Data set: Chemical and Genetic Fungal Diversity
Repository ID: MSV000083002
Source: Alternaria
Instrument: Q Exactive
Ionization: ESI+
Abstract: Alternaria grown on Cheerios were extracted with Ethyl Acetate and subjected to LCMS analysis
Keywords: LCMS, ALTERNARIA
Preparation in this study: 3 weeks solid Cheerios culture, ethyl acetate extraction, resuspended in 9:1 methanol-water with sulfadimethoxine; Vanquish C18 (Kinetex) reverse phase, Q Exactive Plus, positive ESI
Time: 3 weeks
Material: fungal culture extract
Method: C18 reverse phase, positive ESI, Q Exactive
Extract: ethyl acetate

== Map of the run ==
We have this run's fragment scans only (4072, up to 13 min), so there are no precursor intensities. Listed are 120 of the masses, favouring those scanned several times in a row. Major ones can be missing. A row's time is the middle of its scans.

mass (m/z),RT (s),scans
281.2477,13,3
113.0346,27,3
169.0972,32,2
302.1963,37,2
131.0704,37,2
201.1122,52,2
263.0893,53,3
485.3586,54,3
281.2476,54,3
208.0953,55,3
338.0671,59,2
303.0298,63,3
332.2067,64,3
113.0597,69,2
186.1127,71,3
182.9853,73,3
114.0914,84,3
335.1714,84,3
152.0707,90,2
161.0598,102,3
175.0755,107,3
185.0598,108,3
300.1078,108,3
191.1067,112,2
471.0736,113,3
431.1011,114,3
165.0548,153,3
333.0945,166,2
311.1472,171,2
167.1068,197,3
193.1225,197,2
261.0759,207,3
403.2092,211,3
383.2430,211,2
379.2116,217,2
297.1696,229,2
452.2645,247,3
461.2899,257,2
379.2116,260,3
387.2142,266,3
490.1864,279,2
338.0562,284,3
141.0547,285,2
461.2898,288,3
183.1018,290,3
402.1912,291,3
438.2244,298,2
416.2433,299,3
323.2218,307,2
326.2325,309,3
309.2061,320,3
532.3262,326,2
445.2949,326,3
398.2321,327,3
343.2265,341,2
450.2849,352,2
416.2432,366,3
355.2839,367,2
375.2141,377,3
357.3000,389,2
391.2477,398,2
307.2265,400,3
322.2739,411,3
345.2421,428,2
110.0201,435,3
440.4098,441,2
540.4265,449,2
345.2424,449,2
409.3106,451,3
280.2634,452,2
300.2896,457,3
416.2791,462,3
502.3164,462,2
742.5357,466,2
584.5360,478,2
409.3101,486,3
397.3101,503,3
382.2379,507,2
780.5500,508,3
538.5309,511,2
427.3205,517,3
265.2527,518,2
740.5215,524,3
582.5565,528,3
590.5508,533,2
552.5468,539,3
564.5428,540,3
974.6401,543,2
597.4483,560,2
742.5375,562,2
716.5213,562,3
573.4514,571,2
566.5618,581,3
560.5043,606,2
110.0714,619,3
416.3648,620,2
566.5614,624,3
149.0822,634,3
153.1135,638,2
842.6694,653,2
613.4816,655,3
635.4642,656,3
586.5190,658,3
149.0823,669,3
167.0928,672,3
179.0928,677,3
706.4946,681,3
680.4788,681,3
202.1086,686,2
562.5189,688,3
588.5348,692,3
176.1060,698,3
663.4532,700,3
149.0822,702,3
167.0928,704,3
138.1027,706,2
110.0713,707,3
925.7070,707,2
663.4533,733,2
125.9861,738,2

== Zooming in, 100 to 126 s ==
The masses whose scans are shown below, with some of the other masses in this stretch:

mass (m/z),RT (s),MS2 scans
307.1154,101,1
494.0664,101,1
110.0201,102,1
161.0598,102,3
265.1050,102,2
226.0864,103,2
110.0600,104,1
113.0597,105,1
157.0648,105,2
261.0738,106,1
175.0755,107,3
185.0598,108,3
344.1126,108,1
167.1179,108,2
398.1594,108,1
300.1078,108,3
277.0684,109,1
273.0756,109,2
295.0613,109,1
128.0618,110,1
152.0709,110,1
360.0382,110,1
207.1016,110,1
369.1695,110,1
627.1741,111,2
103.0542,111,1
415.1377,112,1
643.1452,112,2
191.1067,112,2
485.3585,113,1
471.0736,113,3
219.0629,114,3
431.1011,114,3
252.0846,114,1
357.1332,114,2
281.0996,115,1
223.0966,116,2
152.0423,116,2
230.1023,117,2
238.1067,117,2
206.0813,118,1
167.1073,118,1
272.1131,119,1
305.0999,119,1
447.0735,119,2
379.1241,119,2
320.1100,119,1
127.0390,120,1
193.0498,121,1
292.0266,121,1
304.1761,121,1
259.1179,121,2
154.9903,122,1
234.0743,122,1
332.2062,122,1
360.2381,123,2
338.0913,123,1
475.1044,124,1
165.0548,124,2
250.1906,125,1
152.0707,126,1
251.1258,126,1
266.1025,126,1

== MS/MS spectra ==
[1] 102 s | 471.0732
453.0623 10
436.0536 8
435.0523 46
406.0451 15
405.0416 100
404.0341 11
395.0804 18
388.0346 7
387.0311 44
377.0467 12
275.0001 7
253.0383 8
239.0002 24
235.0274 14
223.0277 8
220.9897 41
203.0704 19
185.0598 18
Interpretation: Reads as metal adduct ion. Confidence 0.50.

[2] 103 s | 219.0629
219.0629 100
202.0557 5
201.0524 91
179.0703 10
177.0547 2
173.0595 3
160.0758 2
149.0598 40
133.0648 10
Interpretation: Likely formula C10H12O4 ([M+Na]+, ion C10H12NaO4+). This scan alone may not settle the call. Confidence 0.87.
Peaks: 133.0648 C9H9O+ loss of CH3NaO3; 149.0598 C9H9O2+ loss of CH3NaO2; 179.0703 C10H11O3+ loss of HNaO; 201.0524 C10H10NaO3+ loss of H2O; 219.0629 precursor

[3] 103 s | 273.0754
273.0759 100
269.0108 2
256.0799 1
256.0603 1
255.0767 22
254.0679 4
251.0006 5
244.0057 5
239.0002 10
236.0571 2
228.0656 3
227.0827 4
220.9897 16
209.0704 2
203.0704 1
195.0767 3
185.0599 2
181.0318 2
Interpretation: Best ion formula, uncertain: C15H13O5+. This scan alone may not settle the call.

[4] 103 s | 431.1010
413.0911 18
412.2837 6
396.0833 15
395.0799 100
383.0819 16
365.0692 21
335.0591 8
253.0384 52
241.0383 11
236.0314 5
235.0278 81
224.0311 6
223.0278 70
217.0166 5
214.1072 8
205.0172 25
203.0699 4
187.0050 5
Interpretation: Precursor loses H2O to 413.0911, 2 H2O to 395.0799.

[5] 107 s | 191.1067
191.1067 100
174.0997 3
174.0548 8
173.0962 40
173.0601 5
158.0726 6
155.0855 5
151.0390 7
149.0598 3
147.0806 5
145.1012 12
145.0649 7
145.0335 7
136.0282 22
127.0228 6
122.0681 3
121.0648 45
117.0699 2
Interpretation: Ion formula C12H15O2+; adduct and structure open. Confidence 0.99.
Peaks: 117.0699 C9H9+ loss of C3H6O2; 121.0648 C8H9O+ loss of C4H6O; 145.0649 C10H9O+ loss of C2H6O; 145.1012 C11H13+ loss of CH2O2; 147.0806 C10H11O+ loss of C2H4O; 149.0598 C9H9O2+ loss of C3H6; 155.0855 C12H11+ loss of 2 H2O; 158.0726 C11H10O+•; 173.0962 C12H13O+ loss of H2O; 191.1067 precursor

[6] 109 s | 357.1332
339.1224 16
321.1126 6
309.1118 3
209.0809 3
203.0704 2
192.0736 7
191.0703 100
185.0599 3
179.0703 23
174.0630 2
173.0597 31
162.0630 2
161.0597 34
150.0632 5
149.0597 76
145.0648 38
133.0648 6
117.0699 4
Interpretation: Ion formula C20H21O6+; adduct and structure open. Confidence 1.00.
Peaks: 117.0699 C9H9+; 133.0648 C9H9O+; 145.0648 C10H9O+; 149.0597 C9H9O2+; 161.0597 C10H9O2+; 173.0597 C11H9O2+; 179.0703 C10H11O3+; 191.0703 C11H11O3+; 321.1126 C20H17O4+ loss of 2 H2O; 339.1224 C20H19O5+ loss of H2O

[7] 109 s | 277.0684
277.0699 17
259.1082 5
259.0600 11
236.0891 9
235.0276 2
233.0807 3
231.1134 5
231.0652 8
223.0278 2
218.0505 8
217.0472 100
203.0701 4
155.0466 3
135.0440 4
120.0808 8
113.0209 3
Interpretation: Ion formula C12H14NaO6+; adduct and structure open. This ion alone may not settle the call. Confidence 0.96.
Peaks: 135.0440 C8H7O2+; 217.0472 C10H10NaO4+ loss of C2H4O2; 277.0699 precursor

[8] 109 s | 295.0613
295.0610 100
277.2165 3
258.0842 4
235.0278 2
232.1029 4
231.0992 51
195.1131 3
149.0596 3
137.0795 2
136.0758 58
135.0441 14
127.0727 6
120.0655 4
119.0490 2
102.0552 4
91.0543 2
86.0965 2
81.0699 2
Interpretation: Low-mass fragments fit 136.0758 C8H10NO+, 120.0655 C4H10NO3+, 102.0552 C4H8NO2+.

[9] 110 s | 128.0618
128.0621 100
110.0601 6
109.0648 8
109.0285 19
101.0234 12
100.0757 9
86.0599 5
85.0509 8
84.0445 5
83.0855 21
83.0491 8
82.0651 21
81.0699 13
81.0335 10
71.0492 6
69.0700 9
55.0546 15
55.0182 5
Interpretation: Unassigned.

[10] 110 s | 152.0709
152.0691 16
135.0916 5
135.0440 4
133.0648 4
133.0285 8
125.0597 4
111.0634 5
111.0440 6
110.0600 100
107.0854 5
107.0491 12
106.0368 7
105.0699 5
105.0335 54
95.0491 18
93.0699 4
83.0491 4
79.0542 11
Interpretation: Likely formula C8H9NO2 ([M+H]+, ion C8H10NO2+). Confidence 0.71.
Peaks: 79.0542 C6H7+ loss of C2H3NO2; 83.0491 C5H7O+ loss of C3H3NO; 93.0699 C7H9+ loss of CHNO2; 95.0491 C6H7O+ loss of C2H3NO; 105.0335 C7H5O+ loss of CH5NO; 107.0491 C7H7O+ loss of CH3NO; 110.0600 C6H8NO+ loss of C2H2O; 111.0440 C6H7O2+ loss of C2H3N; 125.0597 C7H9O2+ loss of HCN; 135.0440 C8H7O2+ loss of NH3; 152.0691 precursor
Possible structures for C8H9NO2 [M+H]+ (probability): Acetaminophen, CC(=O)Nc1ccc(O)cc1, p=31%; 2-Acetamidophenol, CC(=O)Nc1ccccc1O, p=14%; 3-Acetamidophenol, CC(=O)Nc1cccc(O)c1, p=8%; none of these, p=47%

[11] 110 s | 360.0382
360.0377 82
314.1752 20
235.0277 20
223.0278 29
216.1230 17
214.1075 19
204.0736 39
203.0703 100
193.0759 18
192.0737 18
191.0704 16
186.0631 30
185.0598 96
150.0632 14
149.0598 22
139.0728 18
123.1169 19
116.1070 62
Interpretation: Low-mass fragments fit 123.1169 C9H15+, 116.1070 C6H14NO+.

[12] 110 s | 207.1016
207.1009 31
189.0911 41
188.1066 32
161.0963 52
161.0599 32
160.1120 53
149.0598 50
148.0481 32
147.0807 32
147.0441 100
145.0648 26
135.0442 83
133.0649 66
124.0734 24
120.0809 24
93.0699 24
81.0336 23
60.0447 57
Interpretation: Precursor loses H2O to 189.0911, CH2O2 to 161.0963, C2H6O to 161.0599, C2H4O2 to 147.0807. Low-mass fragments fit 93.0699 C7H9+, 81.0336 C5H5O+, 60.0447 C2H6NO+.

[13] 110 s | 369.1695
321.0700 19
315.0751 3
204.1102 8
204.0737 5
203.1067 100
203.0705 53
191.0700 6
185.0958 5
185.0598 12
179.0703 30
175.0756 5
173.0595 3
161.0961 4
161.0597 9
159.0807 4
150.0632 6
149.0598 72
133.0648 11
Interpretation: Likely formula C22H24O5 ([M+H]+, ion C22H25O5+). Confidence 0.91.
Peaks: 133.0648 C9H9O+; 149.0598 C9H9O2+; 161.0597 C10H9O2+; 161.0961 C11H13O+; 175.0756 C11H11O2+; 179.0703 C10H11O3+; 185.0598 C12H9O2+; 185.0958 C13H13O+; 191.0700 C11H11O3+; 203.0705 C12H11O3+; 203.1067 C13H15O2+

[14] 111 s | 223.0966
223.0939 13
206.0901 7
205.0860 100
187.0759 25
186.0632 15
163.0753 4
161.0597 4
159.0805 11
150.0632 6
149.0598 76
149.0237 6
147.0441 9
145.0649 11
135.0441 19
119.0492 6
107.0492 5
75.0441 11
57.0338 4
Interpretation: Likely formula C12H14O4 ([M+H]+, ion C12H15O4+). Confidence 0.96.
Peaks: 57.0338 C3H5O+; 75.0441 C3H7O2+; 107.0492 C7H7O+; 119.0492 C8H7O+; 135.0441 C8H7O2+ loss of C4H8O2; 145.0649 C10H9O+ loss of C2H6O3; 147.0441 C9H7O2+ loss of C3H8O2; 149.0237 C8H5O3+ loss of C4H10O; 149.0598 C9H9O2+ loss of C3H6O2; 159.0805 C11H11O+ loss of CH2O2 + H2O; 161.0597 C10H9O2+ loss of C2H6O2; 163.0753 C10H11O2+ loss of C2H4O2; 187.0759 C12H11O2+ loss of 2 H2O; 205.0860 C12H13O3+ loss of H2O; 223.0939 precursor

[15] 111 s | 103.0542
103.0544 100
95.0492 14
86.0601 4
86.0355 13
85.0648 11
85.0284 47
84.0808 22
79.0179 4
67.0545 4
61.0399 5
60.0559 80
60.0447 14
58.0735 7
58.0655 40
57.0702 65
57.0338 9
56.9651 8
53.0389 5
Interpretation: Low-mass fragments fit 53.0389 C4H5+.

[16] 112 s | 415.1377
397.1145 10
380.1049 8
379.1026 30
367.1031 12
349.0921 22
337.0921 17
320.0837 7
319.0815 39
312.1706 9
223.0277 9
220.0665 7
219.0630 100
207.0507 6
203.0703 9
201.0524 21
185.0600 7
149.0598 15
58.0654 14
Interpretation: Low-mass fragments fit 58.0654 C3H8N+.

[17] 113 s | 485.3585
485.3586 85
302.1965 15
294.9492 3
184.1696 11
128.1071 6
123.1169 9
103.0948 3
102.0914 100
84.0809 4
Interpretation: [M+H]+ of C26H48N2O6, probably CC1(C)CC(OC(=O)CCC(=O)OC2CC(C)(C)N(CCO)C(C)(C)C2)CC(C)(C)N1CCO. Confidence 0.72.
Peaks: 84.0809 C5H10N+ tetrahydropyridinium (piperidine type); 102.0914 C5H12NO+; 123.1169 C9H15+; 128.1071 C7H14NO+; 184.1696 C11H22NO+ (piece *C1CC(C)(C)N(CCO)C(C)(C)C1); 302.1965 C15H28NO5+ (piece *OC(=O)CCC(=O)OC1CC(C)(C)N(CCO)C(C)(C)C1); 485.3586 precursor
Possible structures for C26H48N2O6 [M+H]+ (probability): CC1(C)CC(OC(=O)CCC(=O)OC2CC(C)(C)N(CCO)C(C)(C)C2)CC(C)(C)N1CCO, p=72%; CCON1C(C)(C)CC(OC(=O)CCC(=O)OC2CC(C)(C)N(OCC)C(C)(C)C2)CC1(C)C, p=4%; none of these, p=24%

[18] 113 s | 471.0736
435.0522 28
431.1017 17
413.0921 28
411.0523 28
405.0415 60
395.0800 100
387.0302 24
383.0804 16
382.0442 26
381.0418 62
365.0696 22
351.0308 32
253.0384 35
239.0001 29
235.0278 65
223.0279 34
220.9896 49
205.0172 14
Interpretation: Reads as metal adduct ion. Confidence 0.50.

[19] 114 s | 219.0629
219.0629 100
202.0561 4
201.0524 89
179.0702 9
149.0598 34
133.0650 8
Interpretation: Likely formula C10H12O4 ([M+Na]+, ion C10H12NaO4+). Confidence 0.94.
Peaks: 133.0650 C9H9O+ loss of CH3NaO3; 149.0598 C9H9O2+ loss of CH3NaO2; 179.0702 C10H11O3+ loss of HNaO; 201.0524 C10H10NaO3+ loss of H2O; 219.0629 precursor

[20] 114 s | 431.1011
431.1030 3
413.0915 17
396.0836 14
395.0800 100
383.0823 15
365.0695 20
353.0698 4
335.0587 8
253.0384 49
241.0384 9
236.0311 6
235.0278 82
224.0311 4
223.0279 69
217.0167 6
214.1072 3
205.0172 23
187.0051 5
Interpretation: Precursor loses H2O to 413.0915, 2 H2O to 395.0800.

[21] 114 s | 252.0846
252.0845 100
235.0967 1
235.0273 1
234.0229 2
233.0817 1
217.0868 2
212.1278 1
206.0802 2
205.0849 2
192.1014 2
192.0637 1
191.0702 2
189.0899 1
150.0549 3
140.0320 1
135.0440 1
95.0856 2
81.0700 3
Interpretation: Ion formula C10H15NNaO5+; adduct and structure open. This ion alone may not settle the call.

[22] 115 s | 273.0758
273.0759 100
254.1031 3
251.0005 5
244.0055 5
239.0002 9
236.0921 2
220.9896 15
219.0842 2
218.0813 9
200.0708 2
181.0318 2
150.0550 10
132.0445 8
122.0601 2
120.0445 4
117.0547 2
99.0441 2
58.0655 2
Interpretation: Ion formula C15H13O5+; adduct and structure open. This scan alone may not settle the call.

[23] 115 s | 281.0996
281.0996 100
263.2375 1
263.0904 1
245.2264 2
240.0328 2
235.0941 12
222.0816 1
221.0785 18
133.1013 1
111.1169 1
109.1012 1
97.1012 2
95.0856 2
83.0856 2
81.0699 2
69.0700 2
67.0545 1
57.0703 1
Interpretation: Likely formula C12H18O6 ([M+Na]+, ion C12H18NaO6+). Confidence 0.76.
Peaks: 57.0703 C4H9+; 67.0545 C5H7+; 69.0700 C5H9+; 81.0699 C6H9+; 83.0856 C6H11+; 95.0856 C7H11+; 97.1012 C7H13+; 109.1012 C8H13+; 111.1169 C8H15+; 133.1013 C10H13+; 221.0785 C10H14NaO4+ loss of C2H4O2; 235.0941 C11H16NaO4+ loss of CH2O2; 281.0996 precursor

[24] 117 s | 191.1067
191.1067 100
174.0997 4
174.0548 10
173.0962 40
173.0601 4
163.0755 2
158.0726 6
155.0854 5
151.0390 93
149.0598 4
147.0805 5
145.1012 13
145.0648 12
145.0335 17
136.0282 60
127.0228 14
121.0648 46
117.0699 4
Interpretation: Ion formula C12H15O2+; adduct and structure open.

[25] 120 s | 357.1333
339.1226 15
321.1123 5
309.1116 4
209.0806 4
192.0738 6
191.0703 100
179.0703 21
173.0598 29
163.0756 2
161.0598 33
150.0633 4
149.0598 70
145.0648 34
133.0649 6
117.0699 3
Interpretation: Ion formula C20H21O6+; adduct and structure open. Confidence 1.00.
Peaks: 133.0649 C9H9O+; 145.0648 C10H9O+; 149.0598 C9H9O2+; 161.0598 C10H9O2+; 173.0598 C11H9O2+; 179.0703 C10H11O3+; 191.0703 C11H11O3+; 209.0806 C11H13O4+; 321.1123 C20H17O4+ loss of 2 H2O; 339.1226 C20H19O5+ loss of H2O

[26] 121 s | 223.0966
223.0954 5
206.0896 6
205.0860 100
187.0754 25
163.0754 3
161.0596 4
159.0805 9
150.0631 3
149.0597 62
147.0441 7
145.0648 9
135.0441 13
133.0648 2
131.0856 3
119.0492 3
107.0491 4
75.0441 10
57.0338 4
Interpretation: Likely formula C12H14O4 ([M+H]+, ion C12H15O4+). Confidence 0.96.
Peaks: 57.0338 C3H5O+; 75.0441 C3H7O2+; 107.0491 C7H7O+; 135.0441 C8H7O2+ loss of C4H8O2; 145.0648 C10H9O+ loss of C2H6O3; 147.0441 C9H7O2+ loss of C3H8O2; 149.0597 C9H9O2+ loss of C3H6O2; 159.0805 C11H11O+ loss of CH2O2 + H2O; 187.0754 C12H11O2+ loss of 2 H2O; 205.0860 C12H13O3+ loss of H2O; 223.0954 precursor

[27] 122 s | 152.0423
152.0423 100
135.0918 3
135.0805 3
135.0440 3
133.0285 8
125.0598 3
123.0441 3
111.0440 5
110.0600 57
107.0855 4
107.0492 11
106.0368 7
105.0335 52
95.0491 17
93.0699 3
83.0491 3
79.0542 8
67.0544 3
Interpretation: Unknown.

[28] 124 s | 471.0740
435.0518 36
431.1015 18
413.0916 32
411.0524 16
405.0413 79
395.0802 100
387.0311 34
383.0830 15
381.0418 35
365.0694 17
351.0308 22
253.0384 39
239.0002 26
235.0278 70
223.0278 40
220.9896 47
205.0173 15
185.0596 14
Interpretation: Reads as metal adduct ion. Confidence 0.50.

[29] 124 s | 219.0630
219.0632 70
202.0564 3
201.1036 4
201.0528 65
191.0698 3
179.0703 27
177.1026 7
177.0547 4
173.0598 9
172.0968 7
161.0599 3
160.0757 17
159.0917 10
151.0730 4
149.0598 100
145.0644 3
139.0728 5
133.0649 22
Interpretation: Likely formula C10H12O4 ([M+Na]+, ion C10H12NaO4+). This scan alone may not settle the call. Confidence 0.74.
Peaks: 133.0649 C9H9O+ loss of CH3NaO3; 149.0598 C9H9O2+ loss of CH3NaO2; 177.0547 C10H9O3+; 179.0703 C10H11O3+ loss of HNaO; 201.0528 C10H10NaO3+ loss of H2O; 219.0632 precursor

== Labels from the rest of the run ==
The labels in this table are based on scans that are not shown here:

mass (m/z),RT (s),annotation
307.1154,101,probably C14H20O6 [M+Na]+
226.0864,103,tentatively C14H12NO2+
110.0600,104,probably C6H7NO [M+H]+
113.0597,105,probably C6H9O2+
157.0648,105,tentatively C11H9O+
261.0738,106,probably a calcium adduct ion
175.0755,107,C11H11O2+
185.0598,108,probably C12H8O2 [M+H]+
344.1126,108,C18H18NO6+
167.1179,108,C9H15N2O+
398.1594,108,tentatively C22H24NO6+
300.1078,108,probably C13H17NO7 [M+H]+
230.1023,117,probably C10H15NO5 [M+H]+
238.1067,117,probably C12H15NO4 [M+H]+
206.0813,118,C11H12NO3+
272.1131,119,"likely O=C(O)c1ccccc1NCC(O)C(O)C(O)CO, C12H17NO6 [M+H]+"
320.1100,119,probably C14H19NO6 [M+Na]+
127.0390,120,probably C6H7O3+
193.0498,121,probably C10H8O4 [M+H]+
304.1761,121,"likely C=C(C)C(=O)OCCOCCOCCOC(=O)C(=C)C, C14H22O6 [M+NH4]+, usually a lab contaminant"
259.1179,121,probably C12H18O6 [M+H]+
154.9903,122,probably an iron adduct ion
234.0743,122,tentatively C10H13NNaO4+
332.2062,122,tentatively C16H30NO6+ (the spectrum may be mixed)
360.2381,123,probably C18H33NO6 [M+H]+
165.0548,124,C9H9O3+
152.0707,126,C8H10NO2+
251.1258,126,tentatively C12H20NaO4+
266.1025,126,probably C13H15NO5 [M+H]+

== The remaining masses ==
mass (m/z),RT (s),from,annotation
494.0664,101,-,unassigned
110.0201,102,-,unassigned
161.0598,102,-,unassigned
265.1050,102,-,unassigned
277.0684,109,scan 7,probably C12H14NaO6+
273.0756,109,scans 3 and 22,tentatively C15H13O5+
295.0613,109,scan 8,unassigned
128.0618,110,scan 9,unassigned
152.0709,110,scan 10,probably C8H9NO2 [M+H]+
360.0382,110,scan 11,unassigned
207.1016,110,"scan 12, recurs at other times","unassigned (perhaps background, or a peak's tail)"
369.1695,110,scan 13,probably C22H24O5 [M+H]+
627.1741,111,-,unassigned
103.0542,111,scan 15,unassigned
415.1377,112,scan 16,unassigned
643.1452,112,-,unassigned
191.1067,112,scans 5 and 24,C12H15O2+
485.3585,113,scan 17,"likely CC1(C)CC(OC(=O)CCC(=O)OC2CC(C)(C)N(CCO)C(C)(C)C2)CC(C)(C)N1CCO, C26H48N2O6 [M+H]+, usually a lab contaminant"
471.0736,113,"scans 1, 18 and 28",probably a metal adduct ion
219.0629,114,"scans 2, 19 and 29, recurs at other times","probably C10H12O4 [M+Na]+ (perhaps background, or a peak's tail)"
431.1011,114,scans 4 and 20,unassigned
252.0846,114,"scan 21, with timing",probably [M+Na]+ of the molecule that gives 230.1023 (C10H15NO5)
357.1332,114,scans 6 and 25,C20H21O6+
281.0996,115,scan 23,probably C12H18O6 [M+Na]+
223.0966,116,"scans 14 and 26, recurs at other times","probably C12H14O4 [M+H]+ (perhaps background, or a peak's tail)"
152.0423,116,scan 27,unassigned
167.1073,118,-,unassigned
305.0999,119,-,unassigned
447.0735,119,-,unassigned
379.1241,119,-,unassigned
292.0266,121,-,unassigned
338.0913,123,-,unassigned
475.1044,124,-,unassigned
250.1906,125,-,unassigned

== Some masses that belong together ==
- At 117 s, 2 masses probably come from one molecule, C10H15NO5: 230.1023 [M+H]+ and 252.0846 [M+Na]+.